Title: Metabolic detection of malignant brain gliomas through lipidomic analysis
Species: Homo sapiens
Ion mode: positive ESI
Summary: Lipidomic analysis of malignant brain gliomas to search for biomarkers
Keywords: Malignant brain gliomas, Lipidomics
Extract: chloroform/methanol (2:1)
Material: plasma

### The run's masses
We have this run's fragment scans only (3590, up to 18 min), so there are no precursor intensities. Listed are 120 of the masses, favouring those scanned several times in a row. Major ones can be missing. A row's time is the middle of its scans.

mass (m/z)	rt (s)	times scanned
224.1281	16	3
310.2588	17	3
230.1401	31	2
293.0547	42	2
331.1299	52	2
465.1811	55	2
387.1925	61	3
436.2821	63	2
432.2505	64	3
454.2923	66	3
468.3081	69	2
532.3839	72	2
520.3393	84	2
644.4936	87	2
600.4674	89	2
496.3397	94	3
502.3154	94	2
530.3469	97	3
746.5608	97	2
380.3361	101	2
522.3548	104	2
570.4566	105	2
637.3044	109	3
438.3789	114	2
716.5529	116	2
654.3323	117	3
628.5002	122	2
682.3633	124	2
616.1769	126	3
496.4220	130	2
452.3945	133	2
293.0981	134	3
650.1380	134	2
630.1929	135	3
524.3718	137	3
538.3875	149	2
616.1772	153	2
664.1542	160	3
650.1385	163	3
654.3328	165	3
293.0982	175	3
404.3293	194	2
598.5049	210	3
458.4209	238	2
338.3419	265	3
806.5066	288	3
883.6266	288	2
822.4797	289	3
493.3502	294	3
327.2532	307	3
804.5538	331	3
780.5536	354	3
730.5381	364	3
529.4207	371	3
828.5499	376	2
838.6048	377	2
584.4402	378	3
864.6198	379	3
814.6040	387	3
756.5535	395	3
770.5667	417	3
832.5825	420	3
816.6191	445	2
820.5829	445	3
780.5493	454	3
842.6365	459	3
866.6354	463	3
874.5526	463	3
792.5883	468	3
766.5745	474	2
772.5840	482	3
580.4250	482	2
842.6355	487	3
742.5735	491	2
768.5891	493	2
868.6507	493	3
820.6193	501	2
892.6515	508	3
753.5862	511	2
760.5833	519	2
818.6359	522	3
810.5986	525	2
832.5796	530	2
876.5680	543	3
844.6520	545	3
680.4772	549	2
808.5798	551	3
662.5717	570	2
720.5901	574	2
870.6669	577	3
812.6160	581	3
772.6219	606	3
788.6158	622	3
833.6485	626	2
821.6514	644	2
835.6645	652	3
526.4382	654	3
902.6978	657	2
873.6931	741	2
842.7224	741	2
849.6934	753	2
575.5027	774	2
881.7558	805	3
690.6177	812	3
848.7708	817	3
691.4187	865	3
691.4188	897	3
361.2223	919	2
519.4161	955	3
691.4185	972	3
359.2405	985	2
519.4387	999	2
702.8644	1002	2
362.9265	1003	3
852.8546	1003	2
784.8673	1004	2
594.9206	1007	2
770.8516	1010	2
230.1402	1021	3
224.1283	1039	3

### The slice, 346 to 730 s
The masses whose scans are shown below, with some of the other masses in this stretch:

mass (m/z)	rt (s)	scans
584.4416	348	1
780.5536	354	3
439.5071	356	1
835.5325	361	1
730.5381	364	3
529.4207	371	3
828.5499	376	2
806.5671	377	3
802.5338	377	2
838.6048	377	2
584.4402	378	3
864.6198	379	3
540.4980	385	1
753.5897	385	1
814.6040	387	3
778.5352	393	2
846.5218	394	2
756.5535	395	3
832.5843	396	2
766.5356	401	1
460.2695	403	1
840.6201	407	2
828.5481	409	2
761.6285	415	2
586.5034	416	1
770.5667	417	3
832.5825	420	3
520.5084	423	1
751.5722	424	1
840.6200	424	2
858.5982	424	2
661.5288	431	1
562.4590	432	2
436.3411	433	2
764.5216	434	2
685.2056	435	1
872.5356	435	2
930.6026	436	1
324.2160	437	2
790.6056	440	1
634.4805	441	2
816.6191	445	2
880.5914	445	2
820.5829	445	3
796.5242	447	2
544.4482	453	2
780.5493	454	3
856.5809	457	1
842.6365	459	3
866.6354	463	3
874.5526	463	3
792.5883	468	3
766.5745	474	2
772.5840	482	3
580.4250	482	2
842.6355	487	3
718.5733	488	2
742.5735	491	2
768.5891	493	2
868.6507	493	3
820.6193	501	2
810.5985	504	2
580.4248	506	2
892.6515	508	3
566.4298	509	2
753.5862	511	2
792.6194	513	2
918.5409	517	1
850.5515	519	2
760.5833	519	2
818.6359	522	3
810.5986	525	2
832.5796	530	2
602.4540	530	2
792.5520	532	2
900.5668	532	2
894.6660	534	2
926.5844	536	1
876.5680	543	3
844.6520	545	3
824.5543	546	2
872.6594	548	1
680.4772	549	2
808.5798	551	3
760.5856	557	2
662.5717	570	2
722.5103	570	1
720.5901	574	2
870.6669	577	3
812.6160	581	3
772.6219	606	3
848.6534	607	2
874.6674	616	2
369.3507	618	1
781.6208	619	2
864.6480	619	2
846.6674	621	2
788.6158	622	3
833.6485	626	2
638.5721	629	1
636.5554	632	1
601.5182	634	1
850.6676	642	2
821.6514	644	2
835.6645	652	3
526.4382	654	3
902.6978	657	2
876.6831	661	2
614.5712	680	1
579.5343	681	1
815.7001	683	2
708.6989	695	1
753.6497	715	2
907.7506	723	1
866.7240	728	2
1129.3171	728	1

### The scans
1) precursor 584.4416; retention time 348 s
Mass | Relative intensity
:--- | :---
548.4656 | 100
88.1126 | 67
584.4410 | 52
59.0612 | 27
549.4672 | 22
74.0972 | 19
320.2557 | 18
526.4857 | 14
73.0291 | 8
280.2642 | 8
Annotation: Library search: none. No formula scored well. Precursor loses HCl to 548.4656. Fragments with one fitting formula: 88.1126 C5H14N+, 74.0972 C4H12N+, 73.0291 C3H5O2+, 59.0612 C2H7N2+.

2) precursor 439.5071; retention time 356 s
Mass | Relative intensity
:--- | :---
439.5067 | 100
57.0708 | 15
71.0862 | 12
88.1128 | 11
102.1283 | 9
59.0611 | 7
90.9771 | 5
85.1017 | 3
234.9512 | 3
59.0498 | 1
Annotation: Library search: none. No formula scored well. Fragments with one fitting formula: 102.1283 C6H16N+, 88.1128 C5H14N+, 85.1017 C6H13+, 71.0862 C5H11+, 59.0611 C2H7N2+, 59.0498 C3H7O+, 57.0708 C4H9+.

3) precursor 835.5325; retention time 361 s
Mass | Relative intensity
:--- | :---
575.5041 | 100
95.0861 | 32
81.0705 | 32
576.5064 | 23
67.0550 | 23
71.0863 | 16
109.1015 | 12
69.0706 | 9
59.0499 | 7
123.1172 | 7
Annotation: Lipid PI 34:2 (C43H79O13P, [M+H]+); chains and positions are not fixed. (p = 0.96).
Assigned peaks:
  575.5041 = C37H67O4+
  123.1172 = C9H15+
  109.1015 = C8H13+
  95.0861 = C7H11+
  81.0705 = C6H9+
  71.0863 = C5H11+
  69.0706 = C5H9+
  67.0550 = C5H7+
  59.0499 = C3H7O+

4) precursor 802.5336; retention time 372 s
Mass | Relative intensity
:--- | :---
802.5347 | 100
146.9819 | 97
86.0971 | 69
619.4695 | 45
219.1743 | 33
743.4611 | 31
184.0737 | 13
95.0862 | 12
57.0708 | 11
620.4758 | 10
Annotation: The ion is C44H78NNaO8P+. (p = 0.97). Likely class: Glycerophospholipids.
Assigned peaks:
  802.5347 = C44H78NNaO8P+ precursor
  743.4611 = C41H69NaO8P+ loss of C3H9N
  219.1743 = C15H23O+
  146.9819 = C2H5NaO4P+
  95.0862 = C7H11+
  86.0971 = C5H12N+
  57.0708 = C4H9+

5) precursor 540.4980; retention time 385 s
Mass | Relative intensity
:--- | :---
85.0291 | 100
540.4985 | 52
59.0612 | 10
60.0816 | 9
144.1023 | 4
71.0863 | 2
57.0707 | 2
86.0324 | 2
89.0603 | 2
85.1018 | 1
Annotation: The ion is C33H66NO4+. (p = 1.00). Likely class: Fatty Acyls.
Assigned peaks:
  540.4985 = C33H66NO4+ precursor
  144.1023 = C7H14NO2+
  85.0291 = C4H5O2+
  60.0816 = C3H10N+

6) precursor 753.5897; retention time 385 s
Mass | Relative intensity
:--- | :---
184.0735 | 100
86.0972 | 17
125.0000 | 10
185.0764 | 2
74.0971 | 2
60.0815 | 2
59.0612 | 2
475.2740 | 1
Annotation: The ion is C41H83N2NaO6P+. (p = 0.91). Likely class: Sphingolipids.
Assigned peaks:
  86.0972 = C5H12N+

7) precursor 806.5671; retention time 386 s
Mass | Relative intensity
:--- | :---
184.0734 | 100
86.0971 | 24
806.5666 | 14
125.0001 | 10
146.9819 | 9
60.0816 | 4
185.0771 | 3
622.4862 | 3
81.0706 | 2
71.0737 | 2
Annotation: The ion is C46H81NO8P+. (p = 1.00). Likely class: Glycerophospholipids.
Assigned peaks:
  806.5666 = C46H81NO8P+ precursor
  184.0734 = C5H15NO4P+
  125.0001 = C2H6O4P+
  86.0971 = C5H12N+

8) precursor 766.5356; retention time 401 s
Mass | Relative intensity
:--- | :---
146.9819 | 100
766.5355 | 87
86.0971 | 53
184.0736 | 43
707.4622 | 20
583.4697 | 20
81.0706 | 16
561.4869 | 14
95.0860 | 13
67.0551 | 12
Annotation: The ion is C41H78NNaO8P+. (p = 0.99). Likely class: Glycerophospholipids.
Assigned peaks:
  766.5355 = C41H78NNaO8P+ precursor
  707.4622 = C38H69NaO8P+ loss of C3H9N
  146.9819 = C2H5NaO4P+
  95.0860 = C7H11+
  86.0971 = C5H12N+
  81.0706 = C6H9+
  67.0551 = C5H7+

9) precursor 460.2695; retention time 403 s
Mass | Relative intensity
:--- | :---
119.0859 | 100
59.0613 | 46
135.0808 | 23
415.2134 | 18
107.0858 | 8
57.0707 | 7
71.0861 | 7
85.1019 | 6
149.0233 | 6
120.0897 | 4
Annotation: Tentative composition C26H38NO6+. A better scan would help confirm this. (p = 0.78).
Assigned peaks:
  415.2134 = C24H31O6+ loss of C2H7N
  149.0233 = C8H5O3+
  135.0808 = C9H11O+
  119.0859 = C9H11+
  107.0858 = C8H11+
  85.1019 = C6H13+
  71.0861 = C5H11+
  57.0707 = C4H9+

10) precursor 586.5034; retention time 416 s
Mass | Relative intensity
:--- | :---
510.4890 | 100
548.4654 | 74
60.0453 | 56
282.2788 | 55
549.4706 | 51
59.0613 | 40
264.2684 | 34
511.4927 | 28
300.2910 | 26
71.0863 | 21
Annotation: C34H68NO6+; most likely C34H67NO6 as [M+H]+. No structure assigned. (p = 0.98).
Assigned peaks:
  510.4890 = C32H64NO3+ loss of C2H4O3
  300.2910 = C18H38NO2+
  282.2788 = C18H36NO+
  264.2684 = C18H34N+
  71.0863 = C5H11+
  60.0453 = C2H6NO+

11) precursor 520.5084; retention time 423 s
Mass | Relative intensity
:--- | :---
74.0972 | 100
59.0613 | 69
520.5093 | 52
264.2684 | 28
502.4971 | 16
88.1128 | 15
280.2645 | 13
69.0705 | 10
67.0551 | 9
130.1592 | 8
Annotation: C34H66NO2+; most likely C34H67NO3 as [M+H-H2O]+. No structure assigned. (p = 0.91).
Assigned peaks:
  520.5093 = C34H66NO2+ precursor
  280.2645 = C18H34NO+
  264.2684 = C18H34N+
  130.1592 = C8H20N+
  88.1128 = C5H14N+
  74.0972 = C4H12N+
  69.0705 = C5H9+
  67.0551 = C5H7+

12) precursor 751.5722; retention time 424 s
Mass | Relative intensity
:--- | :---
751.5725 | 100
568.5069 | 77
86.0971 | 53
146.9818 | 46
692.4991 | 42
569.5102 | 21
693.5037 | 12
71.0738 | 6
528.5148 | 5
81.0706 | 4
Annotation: The ion is C41H81N2NaO6P+. (p = 0.99). Likely class: Sphingolipids.
Assigned peaks:
  751.5725 = C41H81N2NaO6P+ precursor
  692.4991 = C38H72NNaO6P+ loss of C3H9N
  568.5069 = C36H67NNaO2+
  146.9818 = C2H5NaO4P+
  86.0971 = C5H12N+
  81.0706 = C6H9+

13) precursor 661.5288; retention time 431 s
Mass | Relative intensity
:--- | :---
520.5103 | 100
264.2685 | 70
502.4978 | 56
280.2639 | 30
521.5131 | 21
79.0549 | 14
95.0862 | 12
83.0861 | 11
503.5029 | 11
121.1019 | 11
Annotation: The ion is C36H74N2O6P+. (p = 1.00). Likely class: Organic phosphoric acids and derivatives.
Assigned peaks:
  520.5103 = C34H66NO2+
  502.4978 = C34H64NO+
  280.2639 = C18H34NO+
  264.2685 = C18H34N+
  121.1019 = C9H13+
  95.0862 = C7H11+
  83.0861 = C6H11+
  79.0549 = C6H7+

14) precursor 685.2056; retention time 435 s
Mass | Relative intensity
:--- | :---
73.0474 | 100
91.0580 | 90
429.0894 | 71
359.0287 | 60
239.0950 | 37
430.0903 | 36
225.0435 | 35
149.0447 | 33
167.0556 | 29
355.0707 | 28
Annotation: Likely siloxane background ion. (p = 0.95)

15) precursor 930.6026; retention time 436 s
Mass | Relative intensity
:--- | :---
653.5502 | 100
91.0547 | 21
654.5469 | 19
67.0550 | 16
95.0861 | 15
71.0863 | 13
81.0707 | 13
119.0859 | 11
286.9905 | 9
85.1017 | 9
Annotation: Lipid: PI 40:5 (C49H85O13P, [M+NH4]+).
Assigned peaks:
  119.0859 = C9H11+
  95.0861 = C7H11+
  91.0547 = C7H7+
  85.1017 = C6H13+
  81.0707 = C6H9+
  71.0863 = C5H11+
  67.0550 = C5H7+

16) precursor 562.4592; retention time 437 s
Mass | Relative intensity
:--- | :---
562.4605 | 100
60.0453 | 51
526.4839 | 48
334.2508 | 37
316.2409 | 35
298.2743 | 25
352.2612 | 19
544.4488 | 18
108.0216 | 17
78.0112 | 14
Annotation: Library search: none. No formula scored well. Precursor loses H2O to 544.4488, HCl to 526.4839. Fragments with one fitting formula: 60.0453 C2H6NO+.

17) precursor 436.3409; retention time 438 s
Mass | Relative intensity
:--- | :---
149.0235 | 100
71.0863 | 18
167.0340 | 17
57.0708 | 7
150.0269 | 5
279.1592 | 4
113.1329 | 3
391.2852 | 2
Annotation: C26H46NO4+; most likely C26H42O4 as [M+NH4]+. No structure assigned. (p = 0.93). Likely class: Benzene and substituted derivatives.
Assigned peaks:
  279.1592 = C16H23O4+
  167.0340 = C8H7O4+
  149.0235 = C8H5O3+
  71.0863 = C5H11+
  57.0708 = C4H9+
Ranked candidates for C26H42O4 [M+NH4]+:
  Dinonyl phthalate, CCCCCCCCCOC(=O)c1ccccc1C(=O)OCCCCCCCCC 0.11
  Octyl decyl phthalate, CCCCCCCCCCOC(=O)c1ccccc1C(=O)OCCCCCCCC 0.05
  1-O-heptyl 2-O-undecyl benzene-1,2-dicarboxylate, CCCCCCCCCCCOC(=O)c1ccccc1C(=O)OCCCCCCC 0.04
  bis(2-ethylheptyl) benzene-1,2-dicarboxylate, CCCCCC(CC)COC(=O)c1ccccc1C(=O)OCC(CC)CCCCC 0.03
  none of these 0.77

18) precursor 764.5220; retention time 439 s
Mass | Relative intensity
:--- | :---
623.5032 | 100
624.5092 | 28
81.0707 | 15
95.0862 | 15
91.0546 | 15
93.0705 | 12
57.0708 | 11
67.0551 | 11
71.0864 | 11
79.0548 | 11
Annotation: The ion is C43H75NO8P+.

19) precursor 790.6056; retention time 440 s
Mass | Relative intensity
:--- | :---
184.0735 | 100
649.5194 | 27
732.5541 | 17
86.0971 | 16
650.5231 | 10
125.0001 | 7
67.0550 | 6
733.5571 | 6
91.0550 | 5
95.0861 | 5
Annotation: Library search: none. No formula scored well. Fragments with one fitting formula: 95.0861 C7H11+, 91.0550 C7H7+, 86.0971 C5H12N+, 67.0550 C5H7+.

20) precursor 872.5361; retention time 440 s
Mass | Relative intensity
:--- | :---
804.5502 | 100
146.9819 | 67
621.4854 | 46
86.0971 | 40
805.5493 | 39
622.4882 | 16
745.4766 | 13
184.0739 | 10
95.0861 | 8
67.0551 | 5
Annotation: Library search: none. No formula scored well. Fragments with one fitting formula: 95.0861 C7H11+, 86.0971 C5H12N+, 67.0551 C5H7+.

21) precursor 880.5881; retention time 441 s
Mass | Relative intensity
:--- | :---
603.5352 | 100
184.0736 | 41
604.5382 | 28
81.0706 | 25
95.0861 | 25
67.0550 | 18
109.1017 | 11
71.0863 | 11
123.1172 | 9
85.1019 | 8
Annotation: The ion is C45H87NO13P+. (p = 0.98). Likely class: Glycerophospholipids.
Assigned peaks:
  603.5352 = C39H71O4+
  184.0736 = C5H15NO4P+
  123.1172 = C9H15+
  109.1017 = C8H13+
  95.0861 = C7H11+
  85.1019 = C6H13+
  81.0706 = C6H9+
  71.0863 = C5H11+
  67.0550 = C5H7+

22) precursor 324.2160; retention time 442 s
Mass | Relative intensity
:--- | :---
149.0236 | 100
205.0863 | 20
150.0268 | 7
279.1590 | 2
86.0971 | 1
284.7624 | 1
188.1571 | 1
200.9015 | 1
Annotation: Tentatively 2-O-(3-methylbutyl) 1-O-pentyl benzene-1,2-dicarboxylate, CCCCCOC(=O)c1ccccc1C(=O)OCCC(C)C or a related isomer (C18H26O4, [M+NH4]+). (p = 0.51). Likely class: Benzene and substituted derivatives.
Assigned peaks:
  149.0236 = C8H5O3+

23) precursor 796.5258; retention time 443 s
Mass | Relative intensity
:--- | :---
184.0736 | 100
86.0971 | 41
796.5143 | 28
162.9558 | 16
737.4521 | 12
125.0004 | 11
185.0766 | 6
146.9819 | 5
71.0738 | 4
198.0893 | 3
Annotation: A weak lead: PC 34:2, C42H80NO8P, [M+K]+. This ion alone may not settle the call. (p = 0.53).
Assigned peaks:
  737.4521 = C39H71KO8P+ loss of C3H9N
  162.9558 = C2H5KO4P+
  86.0971 = C5H12N+

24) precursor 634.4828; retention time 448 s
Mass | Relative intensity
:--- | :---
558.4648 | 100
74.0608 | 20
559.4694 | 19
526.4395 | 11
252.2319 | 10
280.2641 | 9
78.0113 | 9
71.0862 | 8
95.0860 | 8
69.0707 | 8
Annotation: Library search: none. Ranked ion formulas (unconfirmed): C41H64NO4+ 0.71. Assuming C41H64NO4+: fragment formulas: 280.2641 C18H34NO+, 252.2319 C16H30NO+, 95.0860 C7H11+, 74.0608 C3H8NO+, 71.0862 C5H11+, 69.0707 C5H9+.

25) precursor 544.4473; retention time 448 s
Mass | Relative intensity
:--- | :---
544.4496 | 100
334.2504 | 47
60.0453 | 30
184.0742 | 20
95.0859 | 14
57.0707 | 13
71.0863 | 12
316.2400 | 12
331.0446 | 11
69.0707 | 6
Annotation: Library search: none. Ranked ion formulas (unconfirmed): C31H63NO4P+ 0.73. Top candidate: [M+H]+ of C31H62NO4P. Assuming C31H63NO4P+: assigned product ions: 334.2504 C17H37NO3P+, 184.0742 C5H15NO4P+, 95.0859 C7H11+, 71.0863 C5H11+, 69.0707 C5H9+, 60.0453 C2H6NO+, 57.0707 C4H9+.

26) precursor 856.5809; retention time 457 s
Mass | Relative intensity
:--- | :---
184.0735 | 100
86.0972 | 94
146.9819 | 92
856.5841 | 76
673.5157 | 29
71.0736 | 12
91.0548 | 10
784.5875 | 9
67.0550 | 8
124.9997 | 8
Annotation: Tentative composition C48H84NNaO8P+. (p = 0.52). Likely class: Glycerophospholipids.
Assigned peaks:
  856.5841 = C48H84NNaO8P+ precursor
  146.9819 = C2H5NaO4P+
  91.0548 = C7H7+
  86.0972 = C5H12N+
  67.0550 = C5H7+

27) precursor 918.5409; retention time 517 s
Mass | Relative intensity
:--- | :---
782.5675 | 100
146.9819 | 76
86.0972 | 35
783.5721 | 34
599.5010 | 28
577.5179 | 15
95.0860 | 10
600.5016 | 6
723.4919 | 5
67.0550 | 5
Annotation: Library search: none. No formula scored well. Fragments with one fitting formula: 95.0860 C7H11+, 86.0972 C5H12N+.

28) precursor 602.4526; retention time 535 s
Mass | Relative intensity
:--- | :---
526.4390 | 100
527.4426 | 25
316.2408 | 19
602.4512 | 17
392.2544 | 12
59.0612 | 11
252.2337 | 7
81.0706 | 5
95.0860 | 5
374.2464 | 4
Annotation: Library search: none. Ranked ion formulas (unconfirmed): C35H60N3O5+ 0.10. Fragments with one fitting formula: 59.0612 C2H7N2+.

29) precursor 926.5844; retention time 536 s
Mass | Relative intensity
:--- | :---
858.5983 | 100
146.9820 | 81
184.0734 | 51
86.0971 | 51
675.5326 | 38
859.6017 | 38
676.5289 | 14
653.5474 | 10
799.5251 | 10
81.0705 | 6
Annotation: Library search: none. No formula scored well. Fragments with one fitting formula: 86.0971 C5H12N+, 81.0705 C6H9+.

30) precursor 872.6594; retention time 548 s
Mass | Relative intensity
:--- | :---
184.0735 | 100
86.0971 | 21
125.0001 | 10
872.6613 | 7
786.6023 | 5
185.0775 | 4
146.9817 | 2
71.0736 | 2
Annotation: Tentative composition C49H92N3NaO6P+. This ion alone may not settle the call. (p = 0.68).
Assigned peaks:
  872.6613 = C49H92N3NaO6P+ precursor
  86.0971 = C5H12N+

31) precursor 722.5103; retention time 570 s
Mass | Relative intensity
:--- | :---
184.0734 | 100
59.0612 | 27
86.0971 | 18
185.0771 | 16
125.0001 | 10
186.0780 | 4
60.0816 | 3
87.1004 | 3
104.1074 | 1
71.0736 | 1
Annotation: Tentative composition C39H74NNaO7P+. This ion alone may not settle the call. (p = 0.57).
Assigned peaks:
  86.0971 = C5H12N+

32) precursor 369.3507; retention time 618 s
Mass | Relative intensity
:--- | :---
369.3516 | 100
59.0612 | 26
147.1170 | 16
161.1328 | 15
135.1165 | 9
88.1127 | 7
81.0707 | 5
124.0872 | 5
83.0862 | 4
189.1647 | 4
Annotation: Tentative composition C27H45+. (p = 0.71).
Assigned peaks:
  369.3516 = C27H45+ precursor
  189.1647 = C14H21+
  161.1328 = C12H17+
  147.1170 = C11H15+
  135.1165 = C10H15+
  83.0862 = C6H11+
  81.0707 = C6H9+
Ranked candidates:
  Cholesterol, CC(C)CCCC(C)C1CCC2C3CC=C4CC(O)CCC4(C)C3CCC12C as [M+H-H2O]+ 0.05
  Cholesta-3,5-diene, CC(C)CCCC(C)C1CCC2C3CC=C4C=CCCC4(C)C3CCC12C as [M+H]+ 0.05
  CC(C)CCCC(C)C1CCC2C3CCC4CC(O)CC(O)C4(C)C3CCC12C as [M+H-2H2O]+ 0.04
  5alpha-cholestane-5,6beta-diol, CC(C)CCCC(C)C1CCC2C3CC(O)C4(O)CCCCC4(C)C3CCC12C as [M+H-2H2O]+ 0.03
  none of these 0.83

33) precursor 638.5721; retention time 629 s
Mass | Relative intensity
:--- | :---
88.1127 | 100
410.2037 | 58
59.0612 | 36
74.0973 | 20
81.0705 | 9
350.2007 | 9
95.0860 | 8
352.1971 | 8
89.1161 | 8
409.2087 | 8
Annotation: Tentative composition C39H76NO5+. A better scan would help confirm this. (p = 0.77).
Assigned peaks:
  95.0860 = C7H11+
  81.0705 = C6H9+

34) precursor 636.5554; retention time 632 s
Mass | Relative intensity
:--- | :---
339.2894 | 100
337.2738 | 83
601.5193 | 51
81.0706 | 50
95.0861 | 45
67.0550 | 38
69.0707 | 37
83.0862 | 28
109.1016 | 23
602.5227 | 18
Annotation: The fragments point to diacylglycerol: DG 18:1_18:2, C39H70O5, [M+NH4]+. Double-bond positions are not determined.
Assigned peaks:
  601.5193 = C39H69O4+ loss of H2O + NH3
  339.2894 = C21H39O3+
  337.2738 = C21H37O3+
  109.1016 = C8H13+
  95.0861 = C7H11+
  83.0862 = C6H11+
  81.0706 = C6H9+
  69.0707 = C5H9+
  67.0550 = C5H7+

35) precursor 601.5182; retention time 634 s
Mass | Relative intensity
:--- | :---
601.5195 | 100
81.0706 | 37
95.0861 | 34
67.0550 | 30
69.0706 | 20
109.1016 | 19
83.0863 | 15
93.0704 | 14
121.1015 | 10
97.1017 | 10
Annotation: Appears at about the same time as scan 34, and the two masses fit one molecule, C39H70O5, as [M+NH4]+ there and [M+H-H2O]+ here. The ion is then C39H69O4+.
Assigned peaks:
  601.5195 = C39H69O4+ precursor
  121.1015 = C9H13+
  109.1016 = C8H13+
  97.1017 = C7H13+
  95.0861 = C7H11+
  93.0704 = C7H9+
  83.0863 = C6H11+
  81.0706 = C6H9+
  69.0706 = C5H9+
  67.0550 = C5H7+

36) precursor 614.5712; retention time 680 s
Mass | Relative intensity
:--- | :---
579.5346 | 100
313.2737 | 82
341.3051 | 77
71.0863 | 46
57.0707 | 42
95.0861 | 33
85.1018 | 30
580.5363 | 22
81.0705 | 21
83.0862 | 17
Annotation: [M+NH4]+ of DG 16:0_18:0, C37H72O5 (rule-based lipid annotation).
Assigned peaks:
  579.5346 = C37H71O4+ loss of H2O + NH3
  341.3051 = C21H41O3+
  313.2737 = C19H37O3+
  95.0861 = C7H11+
  85.1018 = C6H13+
  83.0862 = C6H11+
  81.0705 = C6H9+
  71.0863 = C5H11+
  57.0707 = C4H9+

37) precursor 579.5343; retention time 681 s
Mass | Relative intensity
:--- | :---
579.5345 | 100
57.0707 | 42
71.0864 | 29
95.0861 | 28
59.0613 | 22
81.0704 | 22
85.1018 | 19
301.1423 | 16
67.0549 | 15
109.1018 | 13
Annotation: Elutes with scan 36, and together they fit one molecule, C37H72O5, as [M+NH4]+ there and [M+H-H2O]+ here. So this ion is probably C37H71O4+.
Assigned peaks:
  579.5345 = C37H71O4+ precursor
  109.1018 = C8H13+
  95.0861 = C7H11+
  85.1018 = C6H13+
  81.0704 = C6H9+
  71.0864 = C5H11+
  67.0549 = C5H7+
  57.0707 = C4H9+

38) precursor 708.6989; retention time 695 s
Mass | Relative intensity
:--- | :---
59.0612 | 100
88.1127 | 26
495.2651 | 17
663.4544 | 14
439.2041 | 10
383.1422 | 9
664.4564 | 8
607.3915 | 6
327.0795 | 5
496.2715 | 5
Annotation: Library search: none. No formula scored well. Fragments with one fitting formula: 88.1127 C5H14N+, 59.0612 C2H7N2+.

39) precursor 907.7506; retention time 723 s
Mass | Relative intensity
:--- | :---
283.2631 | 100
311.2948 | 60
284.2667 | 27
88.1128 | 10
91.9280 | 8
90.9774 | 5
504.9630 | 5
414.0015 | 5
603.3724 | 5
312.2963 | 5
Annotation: Tentative composition C60H100NaO4+. (p = 0.54).
Assigned peaks:
  311.2948 = C20H39O2+
  283.2631 = C18H35O2+

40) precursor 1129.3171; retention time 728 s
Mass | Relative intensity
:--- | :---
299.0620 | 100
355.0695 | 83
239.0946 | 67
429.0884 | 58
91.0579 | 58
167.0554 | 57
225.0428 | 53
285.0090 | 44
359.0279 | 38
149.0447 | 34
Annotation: Likely siloxane background ion. (p = 0.95)

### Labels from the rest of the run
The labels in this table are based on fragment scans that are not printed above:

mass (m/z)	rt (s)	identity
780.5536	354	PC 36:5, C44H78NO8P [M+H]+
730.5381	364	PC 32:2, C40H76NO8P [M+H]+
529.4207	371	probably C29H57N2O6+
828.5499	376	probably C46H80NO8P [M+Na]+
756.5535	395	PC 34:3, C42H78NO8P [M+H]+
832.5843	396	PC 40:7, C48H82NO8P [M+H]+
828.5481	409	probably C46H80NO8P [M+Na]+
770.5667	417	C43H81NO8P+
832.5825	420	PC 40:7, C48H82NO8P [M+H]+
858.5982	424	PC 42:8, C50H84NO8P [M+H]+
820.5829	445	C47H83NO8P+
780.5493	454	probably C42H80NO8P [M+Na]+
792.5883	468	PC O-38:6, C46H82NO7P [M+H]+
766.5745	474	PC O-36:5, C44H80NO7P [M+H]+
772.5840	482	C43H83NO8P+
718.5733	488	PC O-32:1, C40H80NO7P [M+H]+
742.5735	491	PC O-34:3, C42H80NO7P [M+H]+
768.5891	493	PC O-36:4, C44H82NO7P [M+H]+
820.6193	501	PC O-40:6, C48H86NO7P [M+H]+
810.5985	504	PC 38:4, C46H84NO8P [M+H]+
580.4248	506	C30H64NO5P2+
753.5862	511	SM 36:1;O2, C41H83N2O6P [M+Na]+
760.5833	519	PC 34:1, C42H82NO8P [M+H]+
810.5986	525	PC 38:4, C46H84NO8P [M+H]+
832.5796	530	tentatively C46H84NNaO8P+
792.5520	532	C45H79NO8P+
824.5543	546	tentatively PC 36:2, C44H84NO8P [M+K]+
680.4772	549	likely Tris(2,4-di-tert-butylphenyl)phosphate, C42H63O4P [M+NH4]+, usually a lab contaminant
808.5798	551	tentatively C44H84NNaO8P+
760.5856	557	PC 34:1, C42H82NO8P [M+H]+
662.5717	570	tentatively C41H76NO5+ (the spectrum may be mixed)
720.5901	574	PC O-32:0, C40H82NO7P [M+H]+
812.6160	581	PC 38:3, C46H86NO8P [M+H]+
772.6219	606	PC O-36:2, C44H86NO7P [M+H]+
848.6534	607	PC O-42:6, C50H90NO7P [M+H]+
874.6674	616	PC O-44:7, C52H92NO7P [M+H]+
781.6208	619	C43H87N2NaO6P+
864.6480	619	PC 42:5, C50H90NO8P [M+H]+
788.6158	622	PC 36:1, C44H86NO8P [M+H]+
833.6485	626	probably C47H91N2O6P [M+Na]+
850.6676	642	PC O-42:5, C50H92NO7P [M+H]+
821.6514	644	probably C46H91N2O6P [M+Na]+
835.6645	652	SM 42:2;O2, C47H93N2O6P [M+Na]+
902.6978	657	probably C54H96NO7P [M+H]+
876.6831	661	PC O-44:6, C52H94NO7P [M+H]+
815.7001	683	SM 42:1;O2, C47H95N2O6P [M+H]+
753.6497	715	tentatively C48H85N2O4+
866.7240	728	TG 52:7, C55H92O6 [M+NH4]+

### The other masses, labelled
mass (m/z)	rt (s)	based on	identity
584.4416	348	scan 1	unassigned
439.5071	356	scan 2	unassigned
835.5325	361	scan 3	PI 34:2, C43H79O13P [M+H]+
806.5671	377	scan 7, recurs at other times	C46H81NO8P+ (perhaps background, or a peak's tail)
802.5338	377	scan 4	C44H78NNaO8P+
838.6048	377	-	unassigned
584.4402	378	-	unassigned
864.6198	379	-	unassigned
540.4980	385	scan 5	C33H66NO4+
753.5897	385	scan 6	C41H83N2NaO6P+
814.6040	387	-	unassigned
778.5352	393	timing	probably [M+Na]+ of the molecule that gives 756.5535 (PC 34:3)
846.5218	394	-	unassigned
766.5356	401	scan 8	C41H78NNaO8P+
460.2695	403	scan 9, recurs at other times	tentatively C26H38NO6+ (perhaps background, or a peak's tail)
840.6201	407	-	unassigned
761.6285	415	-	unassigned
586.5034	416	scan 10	probably C34H67NO6 [M+H]+
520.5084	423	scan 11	probably C34H67NO3 [M+H-H2O]+
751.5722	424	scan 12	C41H81N2NaO6P+
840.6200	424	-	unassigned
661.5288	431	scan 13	C36H74N2O6P+
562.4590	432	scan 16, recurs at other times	unassigned (perhaps background, or a peak's tail)
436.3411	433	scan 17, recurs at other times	probably C26H42O4 [M+NH4]+ (perhaps background, or a peak's tail)
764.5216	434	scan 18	probably C43H75NO8P+
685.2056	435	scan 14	probably a siloxane background ion
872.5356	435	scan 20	unassigned
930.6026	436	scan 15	PI 40:5, C49H85O13P [M+NH4]+
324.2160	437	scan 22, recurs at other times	tentatively 2-O-(3-methylbutyl) 1-O-pentyl benzene-1,2-dicarboxylate or an isomer, C18H26O4 [M+NH4]+, usually a lab contaminant (perhaps background, or a peak's tail)
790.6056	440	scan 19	unassigned
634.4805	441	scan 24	unassigned
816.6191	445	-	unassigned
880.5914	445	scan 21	C45H87NO13P+
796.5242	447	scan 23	tentatively PC 34:2, C42H80NO8P [M+K]+
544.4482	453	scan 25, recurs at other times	unassigned (perhaps background, or a peak's tail)
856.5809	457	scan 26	tentatively C48H84NNaO8P+
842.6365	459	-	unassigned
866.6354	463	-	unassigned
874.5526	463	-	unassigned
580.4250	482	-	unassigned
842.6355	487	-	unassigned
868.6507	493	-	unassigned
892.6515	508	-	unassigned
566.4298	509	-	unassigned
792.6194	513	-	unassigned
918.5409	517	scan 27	unassigned
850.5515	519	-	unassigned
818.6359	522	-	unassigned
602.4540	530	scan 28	unassigned
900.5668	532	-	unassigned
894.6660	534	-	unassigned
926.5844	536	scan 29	unassigned
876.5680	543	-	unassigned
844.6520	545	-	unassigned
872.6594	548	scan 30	tentatively C49H92N3NaO6P+
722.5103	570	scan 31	tentatively C39H74NNaO7P+
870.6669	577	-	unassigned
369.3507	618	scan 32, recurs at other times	tentatively C27H45+ (perhaps background, or a peak's tail)
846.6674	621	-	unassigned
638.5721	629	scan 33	tentatively C39H76NO5+
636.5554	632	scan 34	DG 18:1_18:2, C39H70O5 [M+NH4]+
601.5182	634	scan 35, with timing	probably [M+H-H2O]+ of the molecule that gives 636.5554 (DG 18:1_18:2)
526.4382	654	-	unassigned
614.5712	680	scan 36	DG 16:0_18:0, C37H72O5 [M+NH4]+
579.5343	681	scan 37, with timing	probably [M+H-H2O]+ of the molecule that gives 614.5712 (DG 16:0_18:0)
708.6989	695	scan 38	unassigned
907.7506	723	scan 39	tentatively C60H100NaO4+
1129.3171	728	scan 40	probably a siloxane background ion

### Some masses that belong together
- At 395 s, 2 masses probably come from one molecule, PC 34:3 (C42H78NO8P): 756.5535 [M+H]+ and 778.5352 [M+Na]+.
- At 632 s, 2 masses probably come from one molecule, DG 18:1_18:2 (C39H70O5): 636.5554 [M+NH4]+ and 601.5182 [M+H-H2O]+.
- At 680 s, 2 masses probably come from one molecule, DG 16:0_18:0 (C37H72O5): 614.5712 [M+NH4]+ and 579.5343 [M+H-H2O]+.